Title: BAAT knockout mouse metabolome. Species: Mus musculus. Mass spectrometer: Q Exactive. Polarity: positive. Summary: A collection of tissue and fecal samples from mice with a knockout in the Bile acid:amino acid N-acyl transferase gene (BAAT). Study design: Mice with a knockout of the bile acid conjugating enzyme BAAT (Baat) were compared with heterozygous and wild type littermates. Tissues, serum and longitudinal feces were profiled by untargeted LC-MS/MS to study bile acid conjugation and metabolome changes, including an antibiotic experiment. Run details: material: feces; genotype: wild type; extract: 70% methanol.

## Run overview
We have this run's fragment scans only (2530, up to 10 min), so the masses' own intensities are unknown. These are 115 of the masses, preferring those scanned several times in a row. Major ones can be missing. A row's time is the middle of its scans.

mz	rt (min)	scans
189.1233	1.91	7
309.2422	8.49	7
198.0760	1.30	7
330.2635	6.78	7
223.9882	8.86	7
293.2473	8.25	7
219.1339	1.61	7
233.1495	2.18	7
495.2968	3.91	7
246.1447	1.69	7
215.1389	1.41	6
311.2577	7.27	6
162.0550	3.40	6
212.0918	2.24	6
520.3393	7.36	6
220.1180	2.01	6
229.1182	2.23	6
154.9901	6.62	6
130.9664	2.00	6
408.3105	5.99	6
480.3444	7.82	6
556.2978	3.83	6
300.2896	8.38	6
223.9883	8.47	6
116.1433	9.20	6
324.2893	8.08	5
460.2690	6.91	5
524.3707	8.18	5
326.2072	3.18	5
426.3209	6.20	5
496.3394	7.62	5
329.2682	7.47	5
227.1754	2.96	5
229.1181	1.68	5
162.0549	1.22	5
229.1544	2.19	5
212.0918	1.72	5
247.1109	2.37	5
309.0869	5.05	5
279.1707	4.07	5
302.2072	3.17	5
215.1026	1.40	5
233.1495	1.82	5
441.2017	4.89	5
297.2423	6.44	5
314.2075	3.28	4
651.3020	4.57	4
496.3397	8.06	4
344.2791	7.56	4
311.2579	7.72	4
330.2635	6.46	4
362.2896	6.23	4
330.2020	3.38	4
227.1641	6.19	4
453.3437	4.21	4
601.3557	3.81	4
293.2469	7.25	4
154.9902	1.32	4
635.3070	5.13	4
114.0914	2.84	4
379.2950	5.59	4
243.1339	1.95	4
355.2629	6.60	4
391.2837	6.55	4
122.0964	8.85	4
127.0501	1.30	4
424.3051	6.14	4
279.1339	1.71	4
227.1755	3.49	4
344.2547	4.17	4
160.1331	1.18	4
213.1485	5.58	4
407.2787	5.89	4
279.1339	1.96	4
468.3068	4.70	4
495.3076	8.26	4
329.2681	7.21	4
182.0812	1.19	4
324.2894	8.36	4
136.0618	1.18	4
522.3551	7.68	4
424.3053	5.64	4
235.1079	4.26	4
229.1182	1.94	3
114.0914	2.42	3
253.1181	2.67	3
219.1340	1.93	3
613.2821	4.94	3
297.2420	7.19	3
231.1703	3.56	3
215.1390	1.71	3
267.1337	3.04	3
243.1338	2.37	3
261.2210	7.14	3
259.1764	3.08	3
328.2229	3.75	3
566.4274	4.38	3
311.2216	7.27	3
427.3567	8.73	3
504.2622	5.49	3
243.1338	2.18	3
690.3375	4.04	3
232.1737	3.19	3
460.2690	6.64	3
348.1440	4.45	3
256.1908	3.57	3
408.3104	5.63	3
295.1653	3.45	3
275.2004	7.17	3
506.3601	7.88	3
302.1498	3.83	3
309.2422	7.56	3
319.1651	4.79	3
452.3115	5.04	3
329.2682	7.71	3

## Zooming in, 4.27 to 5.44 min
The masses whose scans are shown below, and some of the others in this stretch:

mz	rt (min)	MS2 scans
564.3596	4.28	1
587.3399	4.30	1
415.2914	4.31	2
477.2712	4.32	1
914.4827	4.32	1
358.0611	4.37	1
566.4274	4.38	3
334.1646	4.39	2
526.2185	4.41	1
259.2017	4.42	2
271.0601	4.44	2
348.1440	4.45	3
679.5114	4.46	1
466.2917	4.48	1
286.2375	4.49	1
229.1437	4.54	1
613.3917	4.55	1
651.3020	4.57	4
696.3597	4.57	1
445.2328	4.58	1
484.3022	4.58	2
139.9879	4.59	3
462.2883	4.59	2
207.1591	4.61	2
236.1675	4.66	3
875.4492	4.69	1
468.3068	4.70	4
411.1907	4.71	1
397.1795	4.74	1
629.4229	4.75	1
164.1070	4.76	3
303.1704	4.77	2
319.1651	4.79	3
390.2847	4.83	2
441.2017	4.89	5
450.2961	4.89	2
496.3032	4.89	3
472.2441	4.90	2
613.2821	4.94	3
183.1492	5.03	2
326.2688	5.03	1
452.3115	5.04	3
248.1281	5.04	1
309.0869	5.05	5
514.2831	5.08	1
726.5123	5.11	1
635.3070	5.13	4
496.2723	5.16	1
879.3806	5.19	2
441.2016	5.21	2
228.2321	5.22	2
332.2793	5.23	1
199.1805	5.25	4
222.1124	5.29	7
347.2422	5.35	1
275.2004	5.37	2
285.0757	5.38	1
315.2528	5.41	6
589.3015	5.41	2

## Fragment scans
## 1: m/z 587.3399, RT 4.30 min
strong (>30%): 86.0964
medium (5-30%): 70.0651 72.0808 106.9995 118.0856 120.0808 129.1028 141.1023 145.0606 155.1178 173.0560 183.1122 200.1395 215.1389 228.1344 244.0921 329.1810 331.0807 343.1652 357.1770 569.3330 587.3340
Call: Likely formula C26H46N6O9 ([M+H]+, ion C26H47N6O9+). Confidence 0.90. Class: Carboxylic acids and derivatives.
Peak assignments: m/z 70.0651 C4H8N+; m/z 72.0808 C4H10N+; m/z 86.0964 C5H12N+; m/z 118.0856 C5H12NO2+; m/z 120.0808 C8H10N+; m/z 129.1028 C6H13N2O+; m/z 141.1023 C7H13N2O+; m/z 145.0606 C5H9N2O3+; m/z 155.1178 C8H15N2O+; m/z 183.1122 C9H15N2O2+; m/z 200.1395 C9H18N3O2+; m/z 215.1389 C10H19N2O3+; m/z 228.1344 C10H18N3O3+; m/z 244.0921 C9H14N3O5+; m/z 357.1770 C15H25N4O6+; m/z 587.3340 C26H47N6O9+ precursor

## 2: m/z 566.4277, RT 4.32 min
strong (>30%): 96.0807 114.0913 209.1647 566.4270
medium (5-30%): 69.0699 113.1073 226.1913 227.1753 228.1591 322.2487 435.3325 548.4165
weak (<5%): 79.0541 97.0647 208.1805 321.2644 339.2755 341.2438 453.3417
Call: [M+H]+ of C30H55N5O5; best candidate, uncertain: O=C1CCCCCNC(=O)CCCCCNC(=O)CCCCCNC(=O)CCCCCNC(=O)CCCCCN1. Confidence 0.57.
Peak assignments: m/z 69.0699 C5H9+; m/z 79.0541 C6H7+; m/z 96.0807 C6H10N+; m/z 113.1073 C6H13N2+; m/z 114.0913 C6H12NO+; m/z 209.1647 C12H21N2O+; m/z 226.1913 C12H24N3O+; m/z 227.1753 C12H23N2O2+; m/z 228.1591 C12H22NO3+; m/z 322.2487 C18H32N3O2+; m/z 339.2755 C18H35N4O2+; m/z 435.3325 C24H43N4O3+ (loss of C6H13NO2); m/z 548.4165 C30H54N5O4+ (loss of H2O); m/z 566.4270 C30H56N5O5+ precursor
Chance of each structure for C30H55N5O5 [M+H]+: O=C1CCCCCNC(=O)CCCCCNC(=O)CCCCCNC(=O)CCCCCNC(=O)CCCCCN1 (0.57); none of these (0.43)

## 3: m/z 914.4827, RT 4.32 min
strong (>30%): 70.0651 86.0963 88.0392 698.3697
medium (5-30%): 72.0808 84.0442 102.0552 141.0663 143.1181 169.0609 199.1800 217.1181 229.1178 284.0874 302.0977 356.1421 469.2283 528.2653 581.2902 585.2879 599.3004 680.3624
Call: Best ion formula, uncertain: C40H68N9O15+. Confidence 0.68.
Peak assignments: m/z 70.0651 C4H8N+; m/z 72.0808 C4H10N+; m/z 84.0442 C4H6NO+; m/z 86.0963 C5H12N+; m/z 88.0392 C3H6NO2+; m/z 102.0552 C4H8NO2+; m/z 141.0663 C6H9N2O2+; m/z 143.1181 C7H15N2O+; m/z 169.0609 C7H9N2O3+; m/z 199.1800 C11H23N2O+; m/z 217.1181 C9H17N2O4+; m/z 229.1178 C10H17N2O4+; m/z 284.0874 C11H14N3O6+; m/z 302.0977 C11H16N3O7+

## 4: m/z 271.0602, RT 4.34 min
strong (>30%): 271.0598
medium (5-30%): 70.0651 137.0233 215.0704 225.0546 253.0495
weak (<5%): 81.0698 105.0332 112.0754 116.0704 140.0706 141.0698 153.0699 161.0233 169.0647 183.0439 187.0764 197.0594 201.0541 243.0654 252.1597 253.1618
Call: Losses from the precursor: H2O to 253.0495, CO to 243.0654, CH2O2 to 225.0546, C2H2O3 to 197.0594. By mass alone: 141.0698 C11H9+, 140.0706 C7H10NO2+, 116.0704 C5H10NO2+, 112.0754 C6H10NO+, 70.0651 C4H8N+. Possible markers: 70.0651 (proline immonium). Formula: undetermined. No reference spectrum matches.

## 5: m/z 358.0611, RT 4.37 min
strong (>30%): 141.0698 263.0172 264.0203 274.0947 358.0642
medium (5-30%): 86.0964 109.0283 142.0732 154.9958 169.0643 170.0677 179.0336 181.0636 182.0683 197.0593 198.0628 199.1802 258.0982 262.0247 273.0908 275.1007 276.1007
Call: Reads as metal adduct ion. Confidence 0.66.

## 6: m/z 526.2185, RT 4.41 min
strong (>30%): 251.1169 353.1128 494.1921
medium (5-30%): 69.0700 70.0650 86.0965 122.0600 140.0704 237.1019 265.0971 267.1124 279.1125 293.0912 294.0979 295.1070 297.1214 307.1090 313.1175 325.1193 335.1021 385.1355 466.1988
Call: Losses from the precursor: CH4O to 494.1921. By mass alone: 140.0704 C7H10NO2+, 122.0600 C7H8NO+, 86.0965 C5H12N+, 70.0650 C4H8N+, 69.0700 C5H9+. Possible markers: 70.0650 (proline immonium). Formula candidates: C27H32N3O8+, score 0.26. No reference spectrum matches.

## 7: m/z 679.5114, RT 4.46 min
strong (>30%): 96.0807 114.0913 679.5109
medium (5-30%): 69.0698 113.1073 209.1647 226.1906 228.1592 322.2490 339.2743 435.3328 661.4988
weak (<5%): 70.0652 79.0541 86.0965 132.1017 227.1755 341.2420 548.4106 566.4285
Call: [M+H]+ of C36H66N6O6, probably O=C1CCCCCNC(=O)CCCCCNC(=O)CCCCCNC(=O)CCCCCNC(=O)CCCCCNC(=O)CCCCCN1. Confidence 0.74. Class: Lactams.
Peak assignments: m/z 69.0698 C5H9+; m/z 79.0541 C6H7+; m/z 96.0807 C6H10N+; m/z 113.1073 C6H13N2+; m/z 114.0913 C6H12NO+; m/z 209.1647 C12H21N2O+; m/z 226.1906 C12H24N3O+; m/z 227.1755 C12H23N2O2+; m/z 228.1592 C12H22NO3+; m/z 322.2490 C18H32N3O2+; m/z 339.2743 C18H35N4O2+; m/z 435.3328 C24H43N4O3+; m/z 661.4988 C36H65N6O5+ (loss of H2O); m/z 679.5109 C36H67N6O6+ precursor
Chance of each structure for C36H66N6O6 [M+H]+: O=C1CCCCCNC(=O)CCCCCNC(=O)CCCCCNC(=O)CCCCCNC(=O)CCCCCNC(=O)CCCCCN1 (0.74); none of these (0.26)

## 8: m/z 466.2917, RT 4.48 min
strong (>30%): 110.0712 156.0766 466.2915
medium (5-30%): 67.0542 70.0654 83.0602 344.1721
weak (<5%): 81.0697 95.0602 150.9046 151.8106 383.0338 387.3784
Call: Best ion formula, uncertain: C24H40N3O6+. Confidence 0.64. Class: Carboxylic acids and derivatives.
Peak assignments: m/z 67.0542 C5H7+; m/z 70.0654 C4H8N+; m/z 81.0697 C6H9+; m/z 83.0602 C4H7N2+; m/z 95.0602 C5H7N2+; m/z 110.0712 C5H8N3+; m/z 156.0766 C6H10N3O2+; m/z 466.2915 C24H40N3O6+ precursor

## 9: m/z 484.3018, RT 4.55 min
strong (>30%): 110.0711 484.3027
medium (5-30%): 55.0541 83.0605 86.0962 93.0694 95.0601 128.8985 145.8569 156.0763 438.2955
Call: Likely formula C24H41N3O7 ([M+H]+, ion C24H42N3O7+). A better scan would help confirm this. Confidence 0.76.
Peak assignments: m/z 55.0541 C4H7+; m/z 83.0605 C4H7N2+; m/z 86.0962 C5H12N+; m/z 93.0694 C7H9+; m/z 95.0601 C5H7N2+; m/z 110.0711 C5H8N3+; m/z 156.0763 C6H10N3O2+; m/z 438.2955 C23H40N3O5+ (loss of CH2O2); m/z 484.3027 C24H42N3O7+ precursor

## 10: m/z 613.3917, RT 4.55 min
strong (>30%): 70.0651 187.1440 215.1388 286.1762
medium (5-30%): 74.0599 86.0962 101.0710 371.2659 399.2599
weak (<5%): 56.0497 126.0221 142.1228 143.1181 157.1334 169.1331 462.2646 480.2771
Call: [M+H]+ of C29H52N6O8; a weak lead is CCC(C)C(NC(=O)C(N)C(C)O)C(=O)NC(CC(C)C)C(=O)NC(C)C(=O)N1CCCC1C(=O)NC(C(=O)O)C(C)C or something close to it. Confidence 0.52.
Peak assignments: m/z 70.0651 C4H8N+; m/z 74.0599 C3H8NO+; m/z 86.0962 C5H12N+; m/z 101.0710 C4H9N2O+; m/z 157.1334 C8H17N2O+; m/z 187.1440 C9H19N2O2+; m/z 215.1388 C10H19N2O3+; m/z 286.1762 C13H24N3O4+; m/z 371.2659 C18H35N4O4+; m/z 399.2599 C19H35N4O5+

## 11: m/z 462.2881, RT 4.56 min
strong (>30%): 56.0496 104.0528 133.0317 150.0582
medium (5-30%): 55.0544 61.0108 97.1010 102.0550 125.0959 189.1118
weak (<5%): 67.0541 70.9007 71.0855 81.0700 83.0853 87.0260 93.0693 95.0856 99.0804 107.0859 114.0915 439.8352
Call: Best ion formula, uncertain: C23H44NO6S+. Confidence 0.72.
Peak assignments: m/z 55.0544 C4H7+; m/z 56.0496 C3H6N+; m/z 61.0108 C2H5S+; m/z 71.0855 C5H11+; m/z 83.0853 C6H11+; m/z 97.1010 C7H13+; m/z 102.0550 C4H8NO2+; m/z 104.0528 C4H10NS+; m/z 125.0959 C8H13O+; m/z 133.0317 C5H9O2S+; m/z 150.0582 C5H12NO2S+; m/z 189.1118 C9H17O4+

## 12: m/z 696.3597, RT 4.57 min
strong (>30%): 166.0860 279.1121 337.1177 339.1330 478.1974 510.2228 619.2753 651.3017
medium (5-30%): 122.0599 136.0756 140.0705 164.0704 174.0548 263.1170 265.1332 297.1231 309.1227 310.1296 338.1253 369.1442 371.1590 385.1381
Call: Losses from the precursor: C2H7N to 651.3017. By mass alone: 140.0705 C7H10NO2+, 136.0756 C8H10NO+, 122.0599 C7H8NO+. Formula: undetermined. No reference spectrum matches.

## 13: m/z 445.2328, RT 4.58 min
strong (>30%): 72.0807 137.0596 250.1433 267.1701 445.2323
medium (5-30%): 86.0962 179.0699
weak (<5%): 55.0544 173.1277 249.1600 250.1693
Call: [M+H]+ of C24H32N2O6; best candidate, uncertain: JBIR-94, COc1cc(CCC(=O)NCCCCNC(=O)CCc2ccc(O)c(OC)c2)ccc1O. Confidence 0.69. Class: Phenols.
Peak assignments: m/z 72.0807 C4H10N+; m/z 86.0962 C5H12N+; m/z 137.0596 C8H9O2+; m/z 179.0699 C10H11O3+; m/z 249.1600 C14H21N2O2+ (loss of C10H12O4); m/z 250.1433 C14H20NO3+ (loss of C10H13NO3); m/z 267.1701 C14H23N2O3+ (loss of C10H10O3); m/z 445.2323 C24H33N2O6+ precursor
Chance of each structure for C24H32N2O6 [M+H]+: JBIR-94, COc1cc(CCC(=O)NCCCCNC(=O)CCc2ccc(O)c(OC)c2)ccc1O (0.69); none of these (0.31)

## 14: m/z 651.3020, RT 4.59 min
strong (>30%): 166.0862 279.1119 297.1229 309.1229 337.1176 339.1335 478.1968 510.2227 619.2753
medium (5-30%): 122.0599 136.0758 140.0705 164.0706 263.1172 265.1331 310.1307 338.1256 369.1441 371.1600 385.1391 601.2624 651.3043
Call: Likely formula C34H42N4O9 ([M+H]+, ion C34H43N4O9+). Confidence 0.81.
Peak assignments: m/z 122.0599 C7H8NO+; m/z 136.0758 C8H10NO+; m/z 140.0705 C7H10NO2+; m/z 164.0706 C9H10NO2+; m/z 166.0862 C9H12NO2+; m/z 263.1172 C17H15N2O+; m/z 265.1331 C17H17N2O+; m/z 279.1119 C17H15N2O2+; m/z 297.1229 C17H17N2O3+; m/z 309.1229 C18H17N2O3+; m/z 310.1307 C18H18N2O3+•; m/z 337.1176 C19H17N2O4+; m/z 338.1256 C19H18N2O4+•; m/z 339.1335 C19H19N2O4+; m/z 369.1441 C20H21N2O5+; m/z 371.1600 C20H23N2O5+; m/z 385.1391 C20H21N2O6+; m/z 478.1968 C26H28N3O6+ (loss of C8H15NO3); m/z 510.2227 C27H32N3O7+ (loss of C7H11NO2); m/z 619.2753 C33H39N4O8+ (loss of CH4O); m/z 651.3043 C34H43N4O9+ precursor
Chance of each structure for C34H42N4O9 [M+H]+: COC(=O)C1C(=O)c2c([nH]c(CC3NC(=O)C(C)=C3CCO)c2C)C1c1[nH]c(CC2NC(=O)C(CCO)=C2C)c(C)c1CCC(=O)O (in silico) (0.06); COC(=O)C1C(=O)c2c([nH]c(Cc3[nH]c(C=O)c(C)c3CCO)c2C)C1c1[nH]c(CC2NC(=O)C(CO)C2C)c(C)c1CCC(=O)O (in silico) (0.04); none of these (0.90)

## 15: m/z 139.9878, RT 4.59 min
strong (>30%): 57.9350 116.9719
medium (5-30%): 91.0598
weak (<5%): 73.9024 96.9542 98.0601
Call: Reads as inorganic or metal-containing ion. A better scan would help confirm this. Confidence 0.78.

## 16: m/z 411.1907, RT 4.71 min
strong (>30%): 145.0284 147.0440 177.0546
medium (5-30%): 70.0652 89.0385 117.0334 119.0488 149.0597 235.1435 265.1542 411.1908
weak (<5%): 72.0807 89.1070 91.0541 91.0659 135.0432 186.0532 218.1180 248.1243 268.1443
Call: [M+H]+ of C23H26N2O5, probably COc1cc(C=CC(=O)NCCCCNC(=O)C=Cc2ccc(O)cc2)ccc1O. Confidence 0.73. Class: Cinnamic acids and derivatives.
Peak assignments: m/z 70.0652 C4H8N+; m/z 72.0807 C4H10N+; m/z 89.0385 C7H5+; m/z 91.0541 C7H7+ benzyl/tropylium; m/z 117.0334 C8H5O+; m/z 119.0488 C8H7O+; m/z 145.0284 C9H5O2+; m/z 147.0440 C9H7O2+ coumaroyl acylium; m/z 149.0597 C9H9O2+; m/z 177.0546 C10H9O3+ feruloyl acylium; m/z 218.1180 C13H16NO2+ (loss of C10H11NO3); m/z 235.1435 C13H19N2O2+ (loss of C10H8O3); m/z 265.1542 C14H21N2O3+ (loss of C9H6O2); m/z 411.1908 C23H27N2O5+ precursor
Chance of each structure for C23H26N2O5 [M+H]+: COc1cc(C=CC(=O)NCCCCNC(=O)C=Cc2ccc(O)cc2)ccc1O (0.73); Coumaroyl feruloylputrescine, COc1cc(C=CC(=O)N(CCCCN)C(=O)C=Cc2ccc(O)cc2)ccc1O (0.04); none of these (0.23)

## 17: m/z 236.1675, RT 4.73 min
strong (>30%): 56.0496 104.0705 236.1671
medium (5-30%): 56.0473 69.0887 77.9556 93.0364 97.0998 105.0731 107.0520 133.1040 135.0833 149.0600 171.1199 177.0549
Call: Formula candidates: C11H26NO2S+, score 0.77. Top candidate: [M+H]+ of C11H25NO2S. Under C11H26NO2S+: assigned ions: 171.1199 C10H19S+, 135.0833 C6H15OS+, 133.1040 C7H17S+, 107.0520 C4H11OS+, 104.0705 C4H10NO2+, 93.0364 C3H9OS+, 56.0496 C3H6N+. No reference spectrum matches.

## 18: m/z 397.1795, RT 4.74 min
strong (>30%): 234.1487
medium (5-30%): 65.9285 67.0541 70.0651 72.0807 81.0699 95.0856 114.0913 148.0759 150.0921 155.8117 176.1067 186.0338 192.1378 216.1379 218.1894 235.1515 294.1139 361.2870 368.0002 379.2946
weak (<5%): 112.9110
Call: Best ion formula, uncertain: C19H29N2O5S+. A better scan would help confirm this. Confidence 0.76.
Peak assignments: m/z 67.0541 C5H7+; m/z 70.0651 C4H8N+; m/z 72.0807 C4H10N+; m/z 81.0699 C6H9+; m/z 95.0856 C7H11+; m/z 114.0913 C6H12NO+; m/z 148.0759 C9H10NO+; m/z 150.0921 C9H12NO+; m/z 176.1067 C11H14NO+; m/z 192.1378 C12H18NO+; m/z 216.1379 C14H18NO+ (loss of C5H11NO4S); m/z 218.1894 C15H24N+ (loss of C4H5NO5S); m/z 234.1487 C14H20NO2+ (loss of C5H9NO3S)

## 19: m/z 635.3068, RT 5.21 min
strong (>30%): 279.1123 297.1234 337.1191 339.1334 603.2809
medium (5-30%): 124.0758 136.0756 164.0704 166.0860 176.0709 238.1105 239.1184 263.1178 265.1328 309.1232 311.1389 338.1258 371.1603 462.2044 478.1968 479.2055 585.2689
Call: Likely formula C34H42N4O8 ([M+H]+, ion C34H43N4O8+). Confidence 0.94. Class: Tetrapyrroles and derivatives.
Peak assignments: m/z 124.0758 C7H10NO+; m/z 136.0756 C8H10NO+; m/z 164.0704 C9H10NO2+; m/z 166.0860 C9H12NO2+; m/z 176.0709 C10H10NO2+; m/z 239.1184 C15H15N2O+; m/z 263.1178 C17H15N2O+; m/z 265.1328 C17H17N2O+; m/z 279.1123 C17H15N2O2+; m/z 297.1234 C17H17N2O3+; m/z 309.1232 C18H17N2O3+; m/z 311.1389 C18H19N2O3+; m/z 337.1191 C19H17N2O4+; m/z 338.1258 C19H18N2O4+•; m/z 339.1334 C19H19N2O4+; m/z 371.1603 C20H23N2O5+; m/z 462.2044 C31H28NO3+; m/z 478.1968 C26H28N3O6+ (loss of C8H15NO2); m/z 479.2055 C28H31O7+ (loss of C6H12N4O); m/z 585.2689 C33H37N4O6+; m/z 603.2809 C33H39N4O7+ (loss of CH4O)
Chance of each structure for C34H42N4O8 [M+H]+: CCC1=C(C)C(=O)NC1Cc1[nH]c2c(c1C)C(=O)C(C(=O)OC)C2c1[nH]c(CC2NC(=O)C(CCO)=C2C)c(C)c1CCC(=O)O (in silico) (0.07); C=CC1=C(C)C(Cc2[nH]c(C3c4[nH]c(CC5NC(=O)C(C)C5CCO)c(C)c4C(=O)C3C(=O)OC)c(CCC(=O)O)c2C)NC1=O (in silico) (0.03); none of these (0.90)

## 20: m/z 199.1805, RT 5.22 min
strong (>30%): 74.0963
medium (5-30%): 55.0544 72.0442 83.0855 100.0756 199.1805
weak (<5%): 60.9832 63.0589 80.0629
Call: Likely formula C11H22N2O ([M+H]+, ion C11H23N2O+). Confidence 0.96.
Peak assignments: m/z 55.0544 C4H7+ (loss of C7H16N2O); m/z 72.0442 C3H6NO+ (loss of C8H17N); m/z 74.0963 C4H12N+ (loss of C7H11NO); m/z 83.0855 C6H11+ (loss of C5H12N2O); m/z 100.0756 C5H10NO+ (loss of C6H13N); m/z 199.1805 C11H23N2O+ precursor
Chance of each structure for C11H22N2O [M+H]+: 3-cyclohexyl-1,1-diethylurea, CCN(CC)C(=O)NC1CCCCC1 (0.20); none of these (0.80)

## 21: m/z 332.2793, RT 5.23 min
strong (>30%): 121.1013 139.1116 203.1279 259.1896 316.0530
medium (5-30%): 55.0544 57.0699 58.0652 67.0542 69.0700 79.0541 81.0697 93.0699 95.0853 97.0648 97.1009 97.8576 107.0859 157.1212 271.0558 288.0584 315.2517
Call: Ion formula C18H38NO4+; adduct and structure open. Confidence 1.00. Class: Fatty Acyls.
Peak assignments: m/z 55.0544 C4H7+; m/z 57.0699 C4H9+; m/z 67.0542 C5H7+; m/z 69.0700 C5H9+; m/z 79.0541 C6H7+; m/z 81.0697 C6H9+; m/z 93.0699 C7H9+; m/z 95.0853 C7H11+; m/z 97.0648 C6H9O+; m/z 97.1009 C7H13+; m/z 107.0859 C8H11+; m/z 121.1013 C9H13+; m/z 139.1116 C9H15O+; m/z 157.1212 C9H17O2+ (loss of C9H21NO2); m/z 203.1279 C10H19O4+ (loss of C8H19N); m/z 259.1896 C14H27O4+ (loss of C4H11N); m/z 315.2517 C18H35O4+ (loss of NH3)

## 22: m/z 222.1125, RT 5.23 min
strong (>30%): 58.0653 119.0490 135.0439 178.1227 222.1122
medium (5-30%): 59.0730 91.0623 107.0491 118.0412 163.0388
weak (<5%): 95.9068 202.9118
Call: Ion formula C12H16NO3+; adduct and structure open. Confidence 1.00.
Peak assignments: m/z 58.0653 C3H8N+ (loss of C9H8O3); m/z 107.0491 C7H7O+ (loss of C5H9NO2); m/z 118.0412 C8H6O+•; m/z 119.0490 C8H7O+ (loss of C4H9NO2); m/z 135.0439 C8H7O2+ (loss of C4H9NO); m/z 163.0388 C9H7O3+ (loss of C3H9N); m/z 178.1227 C11H16NO+ (loss of CO2); m/z 222.1122 C12H16NO3+ precursor

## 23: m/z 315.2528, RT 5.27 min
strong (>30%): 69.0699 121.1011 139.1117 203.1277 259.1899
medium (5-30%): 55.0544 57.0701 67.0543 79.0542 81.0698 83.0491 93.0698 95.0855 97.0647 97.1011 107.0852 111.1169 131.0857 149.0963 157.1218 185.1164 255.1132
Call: C18H34O4, seen as [M+H]+. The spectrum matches Dibutyl sebacate, CCCCOC(=O)CCCCCCCCC(=O)OCCCC (MSI level 2).
Peak assignments: m/z 55.0544 C4H7+; m/z 57.0701 C4H9+; m/z 67.0543 C5H7+; m/z 69.0699 C5H9+; m/z 79.0542 C6H7+; m/z 81.0698 C6H9+; m/z 83.0491 C5H7O+; m/z 93.0698 C7H9+; m/z 95.0855 C7H11+; m/z 97.0647 C6H9O+; m/z 97.1011 C7H13+; m/z 107.0852 C8H11+; m/z 111.1169 C8H15+; m/z 121.1011 C9H13+; m/z 131.0857 C10H11+; m/z 139.1117 C9H15O+ (loss of C9H20O3); m/z 149.0963 C10H13O+; m/z 157.1218 C9H17O2+ (loss of C9H18O2); m/z 185.1164 C10H17O3+ (loss of C8H18O); m/z 203.1277 C10H19O4+ (loss of C8H16); m/z 259.1899 C14H27O4+ (loss of C4H8)

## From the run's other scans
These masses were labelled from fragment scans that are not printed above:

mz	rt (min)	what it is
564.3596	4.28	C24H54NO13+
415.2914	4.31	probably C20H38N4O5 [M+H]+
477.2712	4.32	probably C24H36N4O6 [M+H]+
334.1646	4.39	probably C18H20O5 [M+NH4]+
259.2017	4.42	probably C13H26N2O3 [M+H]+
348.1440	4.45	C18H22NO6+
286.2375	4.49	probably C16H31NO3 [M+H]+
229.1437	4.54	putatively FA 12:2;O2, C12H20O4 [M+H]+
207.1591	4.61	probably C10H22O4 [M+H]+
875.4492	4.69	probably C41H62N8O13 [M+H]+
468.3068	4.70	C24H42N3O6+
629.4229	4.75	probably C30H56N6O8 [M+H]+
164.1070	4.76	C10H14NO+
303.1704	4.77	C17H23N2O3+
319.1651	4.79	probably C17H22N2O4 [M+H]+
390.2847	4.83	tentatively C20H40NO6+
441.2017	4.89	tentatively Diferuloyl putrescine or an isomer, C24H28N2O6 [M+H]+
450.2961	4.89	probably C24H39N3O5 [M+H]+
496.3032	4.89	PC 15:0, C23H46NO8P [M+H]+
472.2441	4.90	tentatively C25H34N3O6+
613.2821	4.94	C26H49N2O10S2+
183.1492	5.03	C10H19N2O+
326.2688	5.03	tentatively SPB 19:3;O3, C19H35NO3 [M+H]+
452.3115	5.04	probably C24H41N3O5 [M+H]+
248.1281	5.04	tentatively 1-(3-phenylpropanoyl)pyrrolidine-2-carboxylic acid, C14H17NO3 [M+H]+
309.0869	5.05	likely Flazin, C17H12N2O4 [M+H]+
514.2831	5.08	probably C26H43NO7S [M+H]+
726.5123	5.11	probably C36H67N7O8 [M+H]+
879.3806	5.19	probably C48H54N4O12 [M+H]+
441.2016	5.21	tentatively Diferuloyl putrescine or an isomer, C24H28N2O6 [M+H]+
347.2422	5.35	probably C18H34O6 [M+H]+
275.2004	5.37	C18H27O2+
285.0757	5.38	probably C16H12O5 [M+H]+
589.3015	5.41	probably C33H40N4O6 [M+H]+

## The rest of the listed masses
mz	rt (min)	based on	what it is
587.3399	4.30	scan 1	probably C26H46N6O9 [M+H]+
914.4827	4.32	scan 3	tentatively C40H68N9O15+
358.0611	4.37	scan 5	probably a metal adduct ion
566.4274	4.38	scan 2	tentatively O=C1CCCCCNC(=O)CCCCCNC(=O)CCCCCNC(=O)CCCCCNC(=O)CCCCCN1, C30H55N5O5 [M+H]+, usually a lab contaminant
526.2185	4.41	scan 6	unknown
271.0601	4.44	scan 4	unknown
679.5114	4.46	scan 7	likely O=C1CCCCCNC(=O)CCCCCNC(=O)CCCCCNC(=O)CCCCCNC(=O)CCCCCNC(=O)CCCCCN1, C36H66N6O6 [M+H]+, usually a lab contaminant
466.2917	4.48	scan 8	tentatively C24H40N3O6+
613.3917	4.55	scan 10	tentatively CCC(C)C(NC(=O)C(N)C(C)O)C(=O)NC(CC(C)C)C(=O)NC(C)C(=O)N1CCCC1C(=O)NC(C(=O)O)C(C)C or an isomer, C29H52N6O8 [M+H]+
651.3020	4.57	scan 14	probably C34H42N4O9 [M+H]+
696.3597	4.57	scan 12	unknown
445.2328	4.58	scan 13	tentatively JBIR-94, C24H32N2O6 [M+H]+
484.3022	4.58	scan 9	probably C24H41N3O7 [M+H]+
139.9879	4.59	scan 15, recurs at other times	probably an inorganic or metal-containing ion (perhaps background, or a peak's tail)
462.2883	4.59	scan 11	tentatively C23H44NO6S+
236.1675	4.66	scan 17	unknown
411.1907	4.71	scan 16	likely COc1cc(C=CC(=O)NCCCCNC(=O)C=Cc2ccc(O)cc2)ccc1O, C23H26N2O5 [M+H]+
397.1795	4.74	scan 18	tentatively C19H29N2O5S+
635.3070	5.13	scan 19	probably C34H42N4O8 [M+H]+
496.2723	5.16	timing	probably [M+H-H2O]+ of the molecule that gives 514.2831 (C26H43NO7S)
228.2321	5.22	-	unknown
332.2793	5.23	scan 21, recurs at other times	C18H38NO4+ (perhaps background, or a peak's tail)
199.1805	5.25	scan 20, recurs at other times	probably C11H22N2O [M+H]+ (perhaps background, or a peak's tail)
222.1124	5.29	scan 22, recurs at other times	C12H16NO3+ (perhaps background, or a peak's tail)
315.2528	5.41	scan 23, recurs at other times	putatively Dibutyl sebacate, C18H34O4 [M+H]+, usually a lab contaminant (perhaps background, or a peak's tail)

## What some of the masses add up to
- At 5.08 min, 2 masses probably come from one molecule, C26H43NO7S: 514.2831 [M+H]+ and 496.2723 [M+H-H2O]+.